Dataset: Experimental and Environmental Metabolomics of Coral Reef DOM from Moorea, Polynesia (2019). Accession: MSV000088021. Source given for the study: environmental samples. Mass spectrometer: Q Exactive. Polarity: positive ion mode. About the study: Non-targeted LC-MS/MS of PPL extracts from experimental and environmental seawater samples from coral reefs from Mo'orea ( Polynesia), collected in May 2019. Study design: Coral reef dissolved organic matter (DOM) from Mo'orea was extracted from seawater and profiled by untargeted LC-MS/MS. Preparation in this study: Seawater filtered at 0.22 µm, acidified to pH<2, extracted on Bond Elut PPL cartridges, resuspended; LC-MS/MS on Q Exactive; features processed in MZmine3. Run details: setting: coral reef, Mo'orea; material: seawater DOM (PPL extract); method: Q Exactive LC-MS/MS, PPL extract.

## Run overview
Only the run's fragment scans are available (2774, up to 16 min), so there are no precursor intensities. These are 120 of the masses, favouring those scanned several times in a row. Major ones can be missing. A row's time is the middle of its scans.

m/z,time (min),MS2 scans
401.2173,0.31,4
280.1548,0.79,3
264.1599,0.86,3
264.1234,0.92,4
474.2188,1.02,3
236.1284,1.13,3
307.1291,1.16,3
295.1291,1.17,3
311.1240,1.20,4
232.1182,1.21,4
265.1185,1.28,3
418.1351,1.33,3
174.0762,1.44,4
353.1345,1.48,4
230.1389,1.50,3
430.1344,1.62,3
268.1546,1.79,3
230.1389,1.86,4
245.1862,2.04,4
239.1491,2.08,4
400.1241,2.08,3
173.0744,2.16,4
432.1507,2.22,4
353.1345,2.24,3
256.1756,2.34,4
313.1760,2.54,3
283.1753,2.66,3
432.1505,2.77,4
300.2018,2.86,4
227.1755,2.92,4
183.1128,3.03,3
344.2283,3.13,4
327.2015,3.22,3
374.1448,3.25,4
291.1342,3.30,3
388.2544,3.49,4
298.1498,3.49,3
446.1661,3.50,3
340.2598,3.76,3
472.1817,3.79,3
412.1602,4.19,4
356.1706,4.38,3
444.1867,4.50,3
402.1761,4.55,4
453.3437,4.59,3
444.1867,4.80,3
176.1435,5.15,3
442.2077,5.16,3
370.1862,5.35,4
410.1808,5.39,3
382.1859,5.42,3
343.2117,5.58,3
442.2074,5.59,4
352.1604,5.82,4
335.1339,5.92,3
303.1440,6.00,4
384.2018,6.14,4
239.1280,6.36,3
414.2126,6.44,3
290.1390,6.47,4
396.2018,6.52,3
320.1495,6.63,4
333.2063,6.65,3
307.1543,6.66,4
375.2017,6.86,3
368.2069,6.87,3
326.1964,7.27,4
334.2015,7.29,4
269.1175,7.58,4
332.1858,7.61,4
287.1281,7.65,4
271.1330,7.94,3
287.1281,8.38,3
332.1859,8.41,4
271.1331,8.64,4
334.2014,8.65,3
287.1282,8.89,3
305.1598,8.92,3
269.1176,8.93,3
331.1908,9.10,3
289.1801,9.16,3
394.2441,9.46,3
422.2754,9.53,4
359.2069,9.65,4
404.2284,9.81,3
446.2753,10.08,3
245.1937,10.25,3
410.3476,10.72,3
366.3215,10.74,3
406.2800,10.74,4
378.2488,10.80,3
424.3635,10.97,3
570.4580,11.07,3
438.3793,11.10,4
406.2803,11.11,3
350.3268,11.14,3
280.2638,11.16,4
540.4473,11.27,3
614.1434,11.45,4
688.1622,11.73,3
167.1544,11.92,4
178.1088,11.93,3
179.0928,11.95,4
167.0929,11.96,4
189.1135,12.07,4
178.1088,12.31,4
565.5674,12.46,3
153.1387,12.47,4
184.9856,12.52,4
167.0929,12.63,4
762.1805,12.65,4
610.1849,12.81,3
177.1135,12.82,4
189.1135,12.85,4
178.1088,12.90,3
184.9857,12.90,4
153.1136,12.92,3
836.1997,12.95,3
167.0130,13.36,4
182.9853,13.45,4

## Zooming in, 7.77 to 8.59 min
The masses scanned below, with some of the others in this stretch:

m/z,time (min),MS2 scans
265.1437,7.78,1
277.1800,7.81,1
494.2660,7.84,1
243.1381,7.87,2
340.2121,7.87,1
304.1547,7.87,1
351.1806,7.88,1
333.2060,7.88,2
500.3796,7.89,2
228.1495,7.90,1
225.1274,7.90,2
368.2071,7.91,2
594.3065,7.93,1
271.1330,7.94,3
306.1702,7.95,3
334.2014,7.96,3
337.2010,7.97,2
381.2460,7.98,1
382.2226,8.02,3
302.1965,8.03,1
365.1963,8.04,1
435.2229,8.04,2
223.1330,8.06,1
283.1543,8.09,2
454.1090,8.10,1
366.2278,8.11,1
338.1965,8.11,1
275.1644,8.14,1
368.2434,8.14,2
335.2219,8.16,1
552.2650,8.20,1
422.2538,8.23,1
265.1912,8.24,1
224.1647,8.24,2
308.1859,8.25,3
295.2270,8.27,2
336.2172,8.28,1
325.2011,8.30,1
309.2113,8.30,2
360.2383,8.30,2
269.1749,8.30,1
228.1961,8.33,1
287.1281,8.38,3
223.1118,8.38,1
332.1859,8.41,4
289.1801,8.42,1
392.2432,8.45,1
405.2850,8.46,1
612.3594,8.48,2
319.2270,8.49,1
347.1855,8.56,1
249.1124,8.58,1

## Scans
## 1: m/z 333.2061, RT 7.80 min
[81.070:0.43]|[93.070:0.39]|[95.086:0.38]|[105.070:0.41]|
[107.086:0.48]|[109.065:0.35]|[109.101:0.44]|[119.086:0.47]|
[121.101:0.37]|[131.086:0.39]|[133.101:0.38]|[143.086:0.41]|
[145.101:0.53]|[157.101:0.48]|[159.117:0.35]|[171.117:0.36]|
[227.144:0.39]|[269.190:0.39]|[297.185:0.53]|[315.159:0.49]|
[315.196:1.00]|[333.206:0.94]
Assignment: Composition C20H29O4+; not identified further.
Peaks: m/z 333.206 C20H29O4+ precursor; m/z 315.196 C20H27O3+; m/z 297.185 C20H25O2+; m/z 269.190 C19H25O+; m/z 227.144 C16H19O+; m/z 171.117 C13H15+; m/z 159.117 C12H15+; m/z 157.101 C12H13+; m/z 145.101 C11H13+; m/z 143.086 C11H11+; m/z 133.101 C10H13+; m/z 131.086 C10H11+; m/z 121.101 C9H13+; m/z 119.086 C9H11+; m/z 109.101 C8H13+; m/z 109.065 C7H9O+; m/z 107.086 C8H11+; m/z 105.070 C8H9+; m/z 95.086 C7H11+; m/z 93.070 C7H9+; m/z 81.070 C6H9+

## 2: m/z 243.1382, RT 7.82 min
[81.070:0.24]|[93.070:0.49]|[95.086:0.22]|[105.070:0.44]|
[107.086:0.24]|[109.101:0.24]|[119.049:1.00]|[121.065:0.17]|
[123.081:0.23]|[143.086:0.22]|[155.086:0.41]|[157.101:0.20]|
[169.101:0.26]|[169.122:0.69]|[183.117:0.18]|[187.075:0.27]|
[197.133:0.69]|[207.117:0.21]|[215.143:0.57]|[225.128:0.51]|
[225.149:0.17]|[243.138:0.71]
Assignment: Composition C16H19O2+; not identified further.
Peaks: m/z 243.138 C16H19O2+ precursor; m/z 225.128 C16H17O+; m/z 215.143 C15H19O+; m/z 207.117 C16H15+; m/z 197.133 C15H17+; m/z 187.075 C12H11O2+; m/z 183.117 C14H15+; m/z 169.101 C13H13+; m/z 157.101 C12H13+; m/z 155.086 C12H11+; m/z 143.086 C11H11+; m/z 123.081 C8H11O+; m/z 121.065 C8H9O+; m/z 119.049 C8H7O+; m/z 109.101 C8H13+; m/z 107.086 C8H11+; m/z 105.070 C8H9+; m/z 95.086 C7H11+; m/z 93.070 C7H9+; m/z 81.070 C6H9+

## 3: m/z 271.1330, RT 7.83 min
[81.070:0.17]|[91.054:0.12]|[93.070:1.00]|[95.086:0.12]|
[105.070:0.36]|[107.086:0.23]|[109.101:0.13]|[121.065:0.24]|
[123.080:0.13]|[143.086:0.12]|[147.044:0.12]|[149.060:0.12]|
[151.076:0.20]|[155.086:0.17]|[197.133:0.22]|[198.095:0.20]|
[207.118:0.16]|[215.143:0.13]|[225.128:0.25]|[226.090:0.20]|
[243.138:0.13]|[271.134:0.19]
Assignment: Composition C17H19O3+; not identified further.
Peaks: m/z 271.134 C17H19O3+ precursor; m/z 243.138 C16H19O2+; m/z 225.128 C16H17O+; m/z 215.143 C15H19O+; m/z 207.118 C16H15+; m/z 197.133 C15H17+; m/z 155.086 C12H11+; m/z 151.076 C9H11O2+; m/z 149.060 C9H9O2+; m/z 147.044 C9H7O2+; m/z 143.086 C11H11+; m/z 123.080 C8H11O+; m/z 121.065 C8H9O+; m/z 109.101 C8H13+; m/z 107.086 C8H11+; m/z 105.070 C8H9+; m/z 95.086 C7H11+; m/z 93.070 C7H9+; m/z 91.054 C7H7+; m/z 81.070 C6H9+

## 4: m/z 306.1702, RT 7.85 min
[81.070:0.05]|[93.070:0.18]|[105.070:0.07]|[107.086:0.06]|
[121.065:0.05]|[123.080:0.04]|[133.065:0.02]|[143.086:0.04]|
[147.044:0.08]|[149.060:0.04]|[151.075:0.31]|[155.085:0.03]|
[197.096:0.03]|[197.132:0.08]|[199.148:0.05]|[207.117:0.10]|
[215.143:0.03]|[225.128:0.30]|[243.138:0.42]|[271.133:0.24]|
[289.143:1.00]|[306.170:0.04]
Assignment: Ion C17H24NO4+, likely [M+NH4]+ of C17H20O4; structure open.
Peaks: m/z 306.170 C17H24NO4+ precursor; m/z 289.143 C17H21O4+; m/z 271.133 C17H19O3+; m/z 243.138 C16H19O2+; m/z 225.128 C16H17O+; m/z 207.117 C16H15+; m/z 199.148 C15H19+; m/z 197.132 C15H17+; m/z 151.075 C9H11O2+; m/z 149.060 C9H9O2+; m/z 147.044 C9H7O2+; m/z 143.086 C11H11+; m/z 121.065 C8H9O+; m/z 107.086 C8H11+; m/z 105.070 C8H9+; m/z 93.070 C7H9+; m/z 81.070 C6H9+

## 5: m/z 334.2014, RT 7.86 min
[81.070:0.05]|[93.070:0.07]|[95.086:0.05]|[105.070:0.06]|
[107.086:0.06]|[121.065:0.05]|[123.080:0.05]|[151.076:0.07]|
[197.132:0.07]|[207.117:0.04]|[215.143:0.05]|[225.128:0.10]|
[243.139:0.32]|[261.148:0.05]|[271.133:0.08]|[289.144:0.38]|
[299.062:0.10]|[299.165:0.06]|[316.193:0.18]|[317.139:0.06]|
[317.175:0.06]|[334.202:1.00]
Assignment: Composition C19H28NO4+; not identified further.
Peaks: m/z 334.202 C19H28NO4+ precursor; m/z 317.175 C19H25O4+; m/z 299.165 C19H23O3+; m/z 289.144 C17H21O4+; m/z 271.133 C17H19O3+; m/z 261.148 C16H21O3+; m/z 243.139 C16H19O2+; m/z 225.128 C16H17O+; m/z 215.143 C15H19O+; m/z 207.117 C16H15+; m/z 197.132 C15H17+; m/z 151.076 C9H11O2+; m/z 123.080 C8H11O+; m/z 121.065 C8H9O+; m/z 107.086 C8H11+; m/z 105.070 C8H9+; m/z 95.086 C7H11+; m/z 93.070 C7H9+; m/z 81.070 C6H9+

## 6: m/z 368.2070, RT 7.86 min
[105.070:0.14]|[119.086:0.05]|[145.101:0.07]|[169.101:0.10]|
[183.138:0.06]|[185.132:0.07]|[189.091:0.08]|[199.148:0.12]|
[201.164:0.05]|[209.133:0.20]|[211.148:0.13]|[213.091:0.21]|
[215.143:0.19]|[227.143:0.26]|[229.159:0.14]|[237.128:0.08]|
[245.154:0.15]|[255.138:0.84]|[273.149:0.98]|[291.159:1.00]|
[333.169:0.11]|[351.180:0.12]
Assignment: Ion C19H30NO6+, likely [M+NH4]+ of C19H26O6; structure open.
Peaks: m/z 351.180 C19H27O6+; m/z 333.169 C19H25O5+; m/z 291.159 C17H23O4+; m/z 273.149 C17H21O3+; m/z 255.138 C17H19O2+; m/z 245.154 C16H21O2+; m/z 237.128 C17H17O+; m/z 229.159 C16H21O+; m/z 227.143 C16H19O+; m/z 215.143 C15H19O+; m/z 211.148 C16H19+; m/z 209.133 C16H17+; m/z 201.164 C15H21+; m/z 199.148 C15H19+; m/z 189.091 C12H13O2+; m/z 185.132 C14H17+; m/z 183.138 C11H19O2+; m/z 169.101 C13H13+; m/z 145.101 C11H13+; m/z 119.086 C9H11+; m/z 105.070 C8H9+

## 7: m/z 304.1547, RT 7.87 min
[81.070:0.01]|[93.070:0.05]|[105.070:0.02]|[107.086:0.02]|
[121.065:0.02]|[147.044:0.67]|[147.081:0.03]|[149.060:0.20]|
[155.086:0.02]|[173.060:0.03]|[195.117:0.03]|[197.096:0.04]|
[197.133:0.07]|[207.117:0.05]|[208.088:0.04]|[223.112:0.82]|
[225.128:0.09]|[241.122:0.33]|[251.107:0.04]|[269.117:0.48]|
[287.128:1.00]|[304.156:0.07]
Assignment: Ion C17H22NO4+, likely [M+NH4]+ of C17H18O4; structure open.
Peaks: m/z 304.156 C17H22NO4+ precursor; m/z 287.128 C17H19O4+; m/z 269.117 C17H17O3+; m/z 251.107 C17H15O2+; m/z 241.122 C16H17O2+; m/z 225.128 C16H17O+; m/z 223.112 C16H15O+; m/z 207.117 C16H15+; m/z 197.133 C15H17+; m/z 197.096 C14H13O+; m/z 149.060 C9H9O2+; m/z 147.044 C9H7O2+; m/z 93.070 C7H9+

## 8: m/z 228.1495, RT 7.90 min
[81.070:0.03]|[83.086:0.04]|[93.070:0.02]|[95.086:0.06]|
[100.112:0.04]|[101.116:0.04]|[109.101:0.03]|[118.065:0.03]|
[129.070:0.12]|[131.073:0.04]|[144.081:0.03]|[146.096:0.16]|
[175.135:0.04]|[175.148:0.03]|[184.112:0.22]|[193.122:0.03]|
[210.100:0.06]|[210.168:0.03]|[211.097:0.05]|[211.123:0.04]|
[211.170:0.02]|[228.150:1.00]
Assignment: Composition C14H18N3+; not identified further.
Peaks: m/z 228.150 C14H18N3+ precursor; m/z 211.123 C14H15N2+; m/z 184.112 C13H14N+; m/z 175.135 C12H17N+•; m/z 146.096 C10H12N+; m/z 144.081 C10H10N+; m/z 129.070 C10H9+; m/z 118.065 C8H8N+; m/z 109.101 C8H13+; m/z 100.112 C6H14N+; m/z 95.086 C7H11+; m/z 93.070 C7H9+; m/z 83.086 C6H11+; m/z 81.070 C6H9+

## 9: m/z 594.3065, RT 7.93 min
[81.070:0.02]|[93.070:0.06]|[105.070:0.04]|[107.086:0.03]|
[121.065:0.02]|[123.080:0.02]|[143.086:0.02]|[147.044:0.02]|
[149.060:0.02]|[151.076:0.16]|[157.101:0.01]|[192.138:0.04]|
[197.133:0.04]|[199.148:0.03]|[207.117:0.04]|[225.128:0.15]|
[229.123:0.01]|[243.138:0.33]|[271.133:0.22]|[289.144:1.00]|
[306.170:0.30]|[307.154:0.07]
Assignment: Candidate ion formulas, none certain: C34H44NO8+ 0.76. The first would be C34H43NO8 as [M+H]+. If C34H44NO8+: fragments: 307.154 C17H23O5+, 306.170 C17H24NO4+, 289.144 C17H21O4+, 271.133 C17H19O3+, 243.138 C16H19O2+, 225.128 C16H17O+, 207.117 C16H15+, 151.076 C9H11O2+, 93.070 C7H9+.

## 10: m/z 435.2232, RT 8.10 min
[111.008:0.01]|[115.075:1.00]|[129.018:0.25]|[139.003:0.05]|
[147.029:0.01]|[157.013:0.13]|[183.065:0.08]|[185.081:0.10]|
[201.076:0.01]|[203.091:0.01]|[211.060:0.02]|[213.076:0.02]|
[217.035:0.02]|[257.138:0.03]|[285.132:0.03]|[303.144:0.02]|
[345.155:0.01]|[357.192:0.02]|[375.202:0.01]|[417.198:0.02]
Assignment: Ion C20H35O10+, likely [M+H]+ of C20H34O10; structure open. Class: Carboxylic acids and derivatives.
Peaks: m/z 185.081 C9H13O4+; m/z 183.065 C9H11O4+; m/z 157.013 C6H5O5+; m/z 129.018 C5H5O4+; m/z 115.075 C6H11O2+

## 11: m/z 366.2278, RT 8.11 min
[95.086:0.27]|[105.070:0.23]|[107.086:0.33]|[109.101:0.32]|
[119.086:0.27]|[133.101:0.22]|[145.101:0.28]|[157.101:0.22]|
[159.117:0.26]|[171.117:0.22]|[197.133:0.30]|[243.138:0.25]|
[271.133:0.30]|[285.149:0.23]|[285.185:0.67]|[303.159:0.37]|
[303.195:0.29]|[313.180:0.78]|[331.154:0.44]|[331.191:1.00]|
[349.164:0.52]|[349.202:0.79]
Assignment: Ion C20H32NO5+, likely [M+NH4]+ of C20H28O5; structure open.
Peaks: m/z 349.202 C20H29O5+; m/z 331.191 C20H27O4+; m/z 313.180 C20H25O3+; m/z 303.195 C19H27O3+; m/z 303.159 C18H23O4+; m/z 285.185 C19H25O2+; m/z 285.149 C18H21O3+; m/z 271.133 C17H19O3+; m/z 197.133 C15H17+; m/z 171.117 C13H15+; m/z 159.117 C12H15+; m/z 157.101 C12H13+; m/z 145.101 C11H13+; m/z 133.101 C10H13+; m/z 119.086 C9H11+; m/z 109.101 C8H13+; m/z 107.086 C8H11+; m/z 105.070 C8H9+; m/z 95.086 C7H11+

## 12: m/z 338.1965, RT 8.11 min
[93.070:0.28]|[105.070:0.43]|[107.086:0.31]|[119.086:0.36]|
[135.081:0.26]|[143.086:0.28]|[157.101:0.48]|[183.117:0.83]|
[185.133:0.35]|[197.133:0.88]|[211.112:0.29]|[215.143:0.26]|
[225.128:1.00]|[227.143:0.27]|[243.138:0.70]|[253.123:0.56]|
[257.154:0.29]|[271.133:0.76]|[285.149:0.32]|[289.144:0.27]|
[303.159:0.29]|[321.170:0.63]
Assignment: Ion C18H28NO5+, likely [M+NH4]+ of C18H24O5; structure open.
Peaks: m/z 321.170 C18H25O5+; m/z 303.159 C18H23O4+; m/z 289.144 C17H21O4+; m/z 285.149 C18H21O3+; m/z 271.133 C17H19O3+; m/z 257.154 C17H21O2+; m/z 253.123 C17H17O2+; m/z 243.138 C16H19O2+; m/z 227.143 C16H19O+; m/z 225.128 C16H17O+; m/z 215.143 C15H19O+; m/z 211.112 C15H15O+; m/z 197.133 C15H17+; m/z 185.133 C14H17+; m/z 183.117 C14H15+; m/z 157.101 C12H13+; m/z 143.086 C11H11+; m/z 135.081 C9H11O+; m/z 119.086 C9H11+; m/z 107.086 C8H11+; m/z 105.070 C8H9+; m/z 93.070 C7H9+

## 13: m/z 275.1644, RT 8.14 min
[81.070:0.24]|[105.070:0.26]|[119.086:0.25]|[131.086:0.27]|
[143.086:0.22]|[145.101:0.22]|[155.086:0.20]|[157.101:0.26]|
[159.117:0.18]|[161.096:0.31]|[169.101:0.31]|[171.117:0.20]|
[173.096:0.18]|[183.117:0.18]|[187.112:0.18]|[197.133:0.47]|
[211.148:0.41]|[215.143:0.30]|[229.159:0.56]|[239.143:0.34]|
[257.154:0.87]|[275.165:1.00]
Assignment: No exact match. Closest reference: Damsin, C=C1C(=O)OC2C1CCC(C)C1CCC(=O)C12C ([M+H]+ 249.1485), shifted by +26.0157 (+C2H2). So [M+H]+ of C17H22O3. Most simply C2H2 more (two carbons and a double bond), position undetermined. Treat the relationship as a lead only.
Peaks: m/z 275.165 C17H23O3+ precursor; m/z 257.154 C17H21O2+; m/z 239.143 C17H19O+; m/z 229.159 C16H21O+; m/z 215.143 C15H19O+; m/z 211.148 C16H19+; m/z 197.133 C15H17+; m/z 187.112 C13H15O+; m/z 183.117 C14H15+; m/z 173.096 C12H13O+; m/z 171.117 C13H15+; m/z 169.101 C13H13+; m/z 161.096 C11H13O+; m/z 159.117 C12H15+; m/z 157.101 C12H13+; m/z 155.086 C12H11+; m/z 145.101 C11H13+; m/z 143.086 C11H11+; m/z 131.086 C10H11+; m/z 119.086 C9H11+; m/z 105.070 C8H9+; m/z 81.070 C6H9+

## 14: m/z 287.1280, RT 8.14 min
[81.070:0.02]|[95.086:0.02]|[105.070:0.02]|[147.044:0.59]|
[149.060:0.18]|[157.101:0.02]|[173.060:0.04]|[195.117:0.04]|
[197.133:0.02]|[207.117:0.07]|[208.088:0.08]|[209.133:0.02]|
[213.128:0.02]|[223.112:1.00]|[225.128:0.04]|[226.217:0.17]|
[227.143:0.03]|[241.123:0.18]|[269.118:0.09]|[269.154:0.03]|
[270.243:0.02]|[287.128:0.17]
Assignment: Ion formula probably C17H19O4+.
Peaks: m/z 287.128 C17H19O4+ precursor; m/z 269.118 C17H17O3+; m/z 241.123 C16H17O2+; m/z 223.112 C16H15O+; m/z 207.117 C16H15+; m/z 195.117 C15H15+; m/z 149.060 C9H9O2+; m/z 147.044 C9H7O2+

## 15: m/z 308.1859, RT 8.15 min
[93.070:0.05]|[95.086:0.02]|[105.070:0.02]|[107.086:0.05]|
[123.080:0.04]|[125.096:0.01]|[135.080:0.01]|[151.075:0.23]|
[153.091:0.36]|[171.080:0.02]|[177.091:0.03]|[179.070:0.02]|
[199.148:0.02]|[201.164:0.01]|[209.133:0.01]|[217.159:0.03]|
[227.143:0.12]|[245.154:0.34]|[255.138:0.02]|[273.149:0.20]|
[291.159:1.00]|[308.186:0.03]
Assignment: Ion C17H26NO4+, likely [M+NH4]+ of C17H22O4; structure open.
Peaks: m/z 308.186 C17H26NO4+ precursor; m/z 291.159 C17H23O4+; m/z 273.149 C17H21O3+; m/z 245.154 C16H21O2+; m/z 227.143 C16H19O+; m/z 153.091 C9H13O2+; m/z 151.075 C9H11O2+; m/z 123.080 C8H11O+; m/z 107.086 C8H11+; m/z 93.070 C7H9+

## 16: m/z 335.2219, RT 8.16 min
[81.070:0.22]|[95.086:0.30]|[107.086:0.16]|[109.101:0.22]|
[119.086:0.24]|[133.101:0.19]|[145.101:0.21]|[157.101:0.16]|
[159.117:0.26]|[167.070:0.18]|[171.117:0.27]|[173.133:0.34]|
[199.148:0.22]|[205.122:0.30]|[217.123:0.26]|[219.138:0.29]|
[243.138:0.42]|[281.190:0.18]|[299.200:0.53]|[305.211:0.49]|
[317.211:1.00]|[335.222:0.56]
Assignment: Ion C20H31O4+, likely [M+H]+ of C20H30O4; structure open.
Peaks: m/z 335.222 C20H31O4+ precursor; m/z 317.211 C20H29O3+; m/z 305.211 C19H29O3+; m/z 299.200 C20H27O2+; m/z 281.190 C20H25O+; m/z 219.138 C14H19O2+; m/z 217.123 C14H17O2+; m/z 205.122 C13H17O2+; m/z 199.148 C15H19+; m/z 173.133 C13H17+; m/z 171.117 C13H15+; m/z 167.070 C9H11O3+; m/z 159.117 C12H15+; m/z 157.101 C12H13+; m/z 145.101 C11H13+; m/z 133.101 C10H13+; m/z 119.086 C9H11+; m/z 109.101 C8H13+; m/z 107.086 C8H11+; m/z 95.086 C7H11+; m/z 81.070 C6H9+

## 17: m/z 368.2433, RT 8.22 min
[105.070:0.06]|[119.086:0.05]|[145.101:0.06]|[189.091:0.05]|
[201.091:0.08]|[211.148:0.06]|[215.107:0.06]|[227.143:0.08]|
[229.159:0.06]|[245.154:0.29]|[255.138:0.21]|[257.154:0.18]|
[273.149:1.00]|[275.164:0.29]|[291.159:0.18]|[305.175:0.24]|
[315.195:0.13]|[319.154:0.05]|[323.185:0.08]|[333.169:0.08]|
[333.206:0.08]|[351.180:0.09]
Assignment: Ion C20H34NO5+, likely [M+NH4]+ of C20H30O5; structure open.
Peaks: m/z 333.206 C20H29O4+; m/z 323.185 C18H27O5+; m/z 315.195 C20H27O3+; m/z 305.175 C18H25O4+; m/z 291.159 C17H23O4+; m/z 275.164 C17H23O3+; m/z 273.149 C17H21O3+; m/z 257.154 C17H21O2+; m/z 255.138 C17H19O2+; m/z 201.091 C13H13O2+; m/z 189.091 C12H13O2+; m/z 145.101 C11H13+; m/z 119.086 C9H11+; m/z 105.070 C8H9+

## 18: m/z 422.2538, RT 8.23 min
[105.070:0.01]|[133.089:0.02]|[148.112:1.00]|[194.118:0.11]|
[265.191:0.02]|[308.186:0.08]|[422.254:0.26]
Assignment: Ion formula probably C23H36NO6+.
Peaks: m/z 422.254 C23H36NO6+ precursor; m/z 308.186 C17H26NO4+; m/z 194.118 C11H16NO2+; m/z 148.112 C10H14N+

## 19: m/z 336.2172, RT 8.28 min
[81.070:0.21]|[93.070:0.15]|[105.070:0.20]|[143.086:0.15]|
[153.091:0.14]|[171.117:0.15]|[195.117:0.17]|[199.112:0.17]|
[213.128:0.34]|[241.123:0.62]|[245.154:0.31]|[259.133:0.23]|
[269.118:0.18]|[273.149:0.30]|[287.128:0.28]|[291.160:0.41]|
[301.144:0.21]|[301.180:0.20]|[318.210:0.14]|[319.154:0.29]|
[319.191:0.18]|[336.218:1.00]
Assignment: Ion C19H30NO4+, likely [M+NH4]+ of C19H26O4; structure open.
Peaks: m/z 336.218 C19H30NO4+ precursor; m/z 319.191 C19H27O4+; m/z 301.180 C19H25O3+; m/z 291.160 C17H23O4+; m/z 273.149 C17H21O3+; m/z 259.133 C16H19O3+; m/z 245.154 C16H21O2+; m/z 241.123 C16H17O2+; m/z 171.117 C13H15+; m/z 153.091 C9H13O2+; m/z 143.086 C11H11+; m/z 105.070 C8H9+; m/z 93.070 C7H9+; m/z 81.070 C6H9+

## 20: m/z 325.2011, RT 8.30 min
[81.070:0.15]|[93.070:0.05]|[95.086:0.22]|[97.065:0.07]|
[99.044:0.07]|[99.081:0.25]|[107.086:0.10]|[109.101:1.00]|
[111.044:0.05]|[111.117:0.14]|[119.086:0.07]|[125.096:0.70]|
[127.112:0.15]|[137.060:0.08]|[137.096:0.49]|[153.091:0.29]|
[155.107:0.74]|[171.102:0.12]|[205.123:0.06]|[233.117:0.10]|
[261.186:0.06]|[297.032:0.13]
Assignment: Composition C18H29O5+; not identified further.
Peaks: m/z 261.186 C17H25O2+; m/z 205.123 C13H17O2+; m/z 171.102 C9H15O3+; m/z 155.107 C9H15O2+; m/z 153.091 C9H13O2+; m/z 137.096 C9H13O+; m/z 137.060 C8H9O2+; m/z 127.112 C8H15O+; m/z 125.096 C8H13O+; m/z 119.086 C9H11+; m/z 111.117 C8H15+; m/z 111.044 C6H7O2+; m/z 109.101 C8H13+; m/z 107.086 C8H11+; m/z 99.081 C6H11O+; m/z 99.044 C5H7O2+; m/z 97.065 C6H9O+; m/z 95.086 C7H11+; m/z 93.070 C7H9+; m/z 81.070 C6H9+

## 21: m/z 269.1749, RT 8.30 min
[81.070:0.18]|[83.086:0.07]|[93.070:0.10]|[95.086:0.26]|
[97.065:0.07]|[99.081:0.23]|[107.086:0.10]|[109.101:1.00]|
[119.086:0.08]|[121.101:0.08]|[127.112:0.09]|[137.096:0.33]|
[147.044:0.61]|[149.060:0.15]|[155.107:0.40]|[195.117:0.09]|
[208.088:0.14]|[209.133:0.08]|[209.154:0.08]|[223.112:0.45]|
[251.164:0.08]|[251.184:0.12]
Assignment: Composition C15H25O4+; not identified further.
Peaks: m/z 251.164 C15H23O3+; m/z 209.154 C13H21O2+; m/z 155.107 C9H15O2+; m/z 147.044 C9H7O2+; m/z 137.096 C9H13O+; m/z 127.112 C8H15O+; m/z 121.101 C9H13+; m/z 119.086 C9H11+; m/z 109.101 C8H13+; m/z 107.086 C8H11+; m/z 99.081 C6H11O+; m/z 97.065 C6H9O+; m/z 95.086 C7H11+; m/z 93.070 C7H9+; m/z 83.086 C6H11+; m/z 81.070 C6H9+

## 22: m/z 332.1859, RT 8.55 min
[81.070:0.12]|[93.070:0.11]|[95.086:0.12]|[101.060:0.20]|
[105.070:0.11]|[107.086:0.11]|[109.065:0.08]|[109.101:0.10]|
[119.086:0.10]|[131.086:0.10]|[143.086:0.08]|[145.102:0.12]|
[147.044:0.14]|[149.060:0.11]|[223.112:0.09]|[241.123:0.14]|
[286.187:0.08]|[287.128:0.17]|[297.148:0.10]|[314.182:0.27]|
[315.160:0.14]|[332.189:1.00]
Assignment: Precursor loses NH3 to 315.160, H2O + NH3 to 297.148, C2H7N to 287.128, C3H9NO2 to 241.123. Small ions: 145.102 C11H13+, 143.086 C11H11+, 131.086 C10H11+, 119.086 C9H11+, 109.101 C8H13+, 109.065 C7H9O+, 107.086 C8H11+, 105.070 C8H9+, 101.060 C5H9O2+, 95.086 C7H11+, 93.070 C7H9+, 81.070 C6H9+.

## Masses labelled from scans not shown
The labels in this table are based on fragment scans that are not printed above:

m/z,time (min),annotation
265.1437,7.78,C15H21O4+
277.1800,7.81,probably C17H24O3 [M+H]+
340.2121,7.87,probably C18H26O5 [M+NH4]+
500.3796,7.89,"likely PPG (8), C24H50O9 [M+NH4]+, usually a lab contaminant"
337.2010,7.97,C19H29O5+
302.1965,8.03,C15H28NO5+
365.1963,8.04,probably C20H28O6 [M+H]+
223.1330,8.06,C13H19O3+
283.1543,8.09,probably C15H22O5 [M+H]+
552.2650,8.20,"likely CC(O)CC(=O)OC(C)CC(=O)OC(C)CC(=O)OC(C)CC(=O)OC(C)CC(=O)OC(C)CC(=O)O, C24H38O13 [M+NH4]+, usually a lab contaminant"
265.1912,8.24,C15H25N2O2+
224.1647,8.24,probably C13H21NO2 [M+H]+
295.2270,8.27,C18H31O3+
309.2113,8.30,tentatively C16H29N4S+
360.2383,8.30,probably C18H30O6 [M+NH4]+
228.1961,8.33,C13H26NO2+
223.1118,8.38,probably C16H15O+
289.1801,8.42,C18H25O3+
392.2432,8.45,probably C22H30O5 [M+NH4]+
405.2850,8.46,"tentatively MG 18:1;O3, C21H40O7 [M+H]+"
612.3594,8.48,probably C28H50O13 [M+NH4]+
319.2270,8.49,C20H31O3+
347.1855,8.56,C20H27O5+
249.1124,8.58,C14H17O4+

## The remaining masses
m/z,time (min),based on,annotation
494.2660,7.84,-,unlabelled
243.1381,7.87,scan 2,C16H19O2+
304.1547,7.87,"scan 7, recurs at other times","probably C17H18O4 [M+NH4]+ (perhaps background, or a peak's tail)"
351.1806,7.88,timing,probably [M+H]+ of the molecule that gives 368.2071 (C19H26O6)
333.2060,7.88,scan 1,C20H29O4+
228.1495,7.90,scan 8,C14H18N3+
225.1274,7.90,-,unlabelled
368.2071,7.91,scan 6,probably C19H26O6 [M+NH4]+
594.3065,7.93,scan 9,unlabelled
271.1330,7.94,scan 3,C17H19O3+
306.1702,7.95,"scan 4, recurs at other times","probably C17H20O4 [M+NH4]+ (perhaps background, or a peak's tail)"
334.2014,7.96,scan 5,C19H28NO4+
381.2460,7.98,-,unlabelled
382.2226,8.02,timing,probably [M+NH4]+ of the molecule that gives 365.1963 (C20H28O6)
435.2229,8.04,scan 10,probably C20H34O10 [M+H]+
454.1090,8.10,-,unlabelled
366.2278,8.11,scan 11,probably C20H28O5 [M+NH4]+
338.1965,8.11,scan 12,probably C18H24O5 [M+NH4]+
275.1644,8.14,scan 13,probably C17H22O3 [M+H]+
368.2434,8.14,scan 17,probably C20H30O5 [M+NH4]+
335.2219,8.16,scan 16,probably C20H30O4 [M+H]+
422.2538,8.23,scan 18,tentatively C23H36NO6+
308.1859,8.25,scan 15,probably C17H22O4 [M+NH4]+
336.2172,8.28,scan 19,probably C19H26O4 [M+NH4]+
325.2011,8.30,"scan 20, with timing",probably [M+H-H2O]+ of the molecule that gives 360.2383 (C18H30O6)
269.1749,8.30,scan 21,C15H25O4+
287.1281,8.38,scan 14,tentatively C17H19O4+
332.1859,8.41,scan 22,unlabelled

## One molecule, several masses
- At 7.91 min, 2 masses probably come from one molecule, C19H26O6: 368.2071 [M+NH4]+ and 351.1806 [M+H]+.
- At 8.04 min, 2 masses probably come from one molecule, C20H28O6: 365.1963 [M+H]+ and 382.2226 [M+NH4]+.
- At 8.30 min, 2 masses probably come from one molecule, C18H30O6: 360.2383 [M+NH4]+ and 325.2011 [M+H-H2O]+.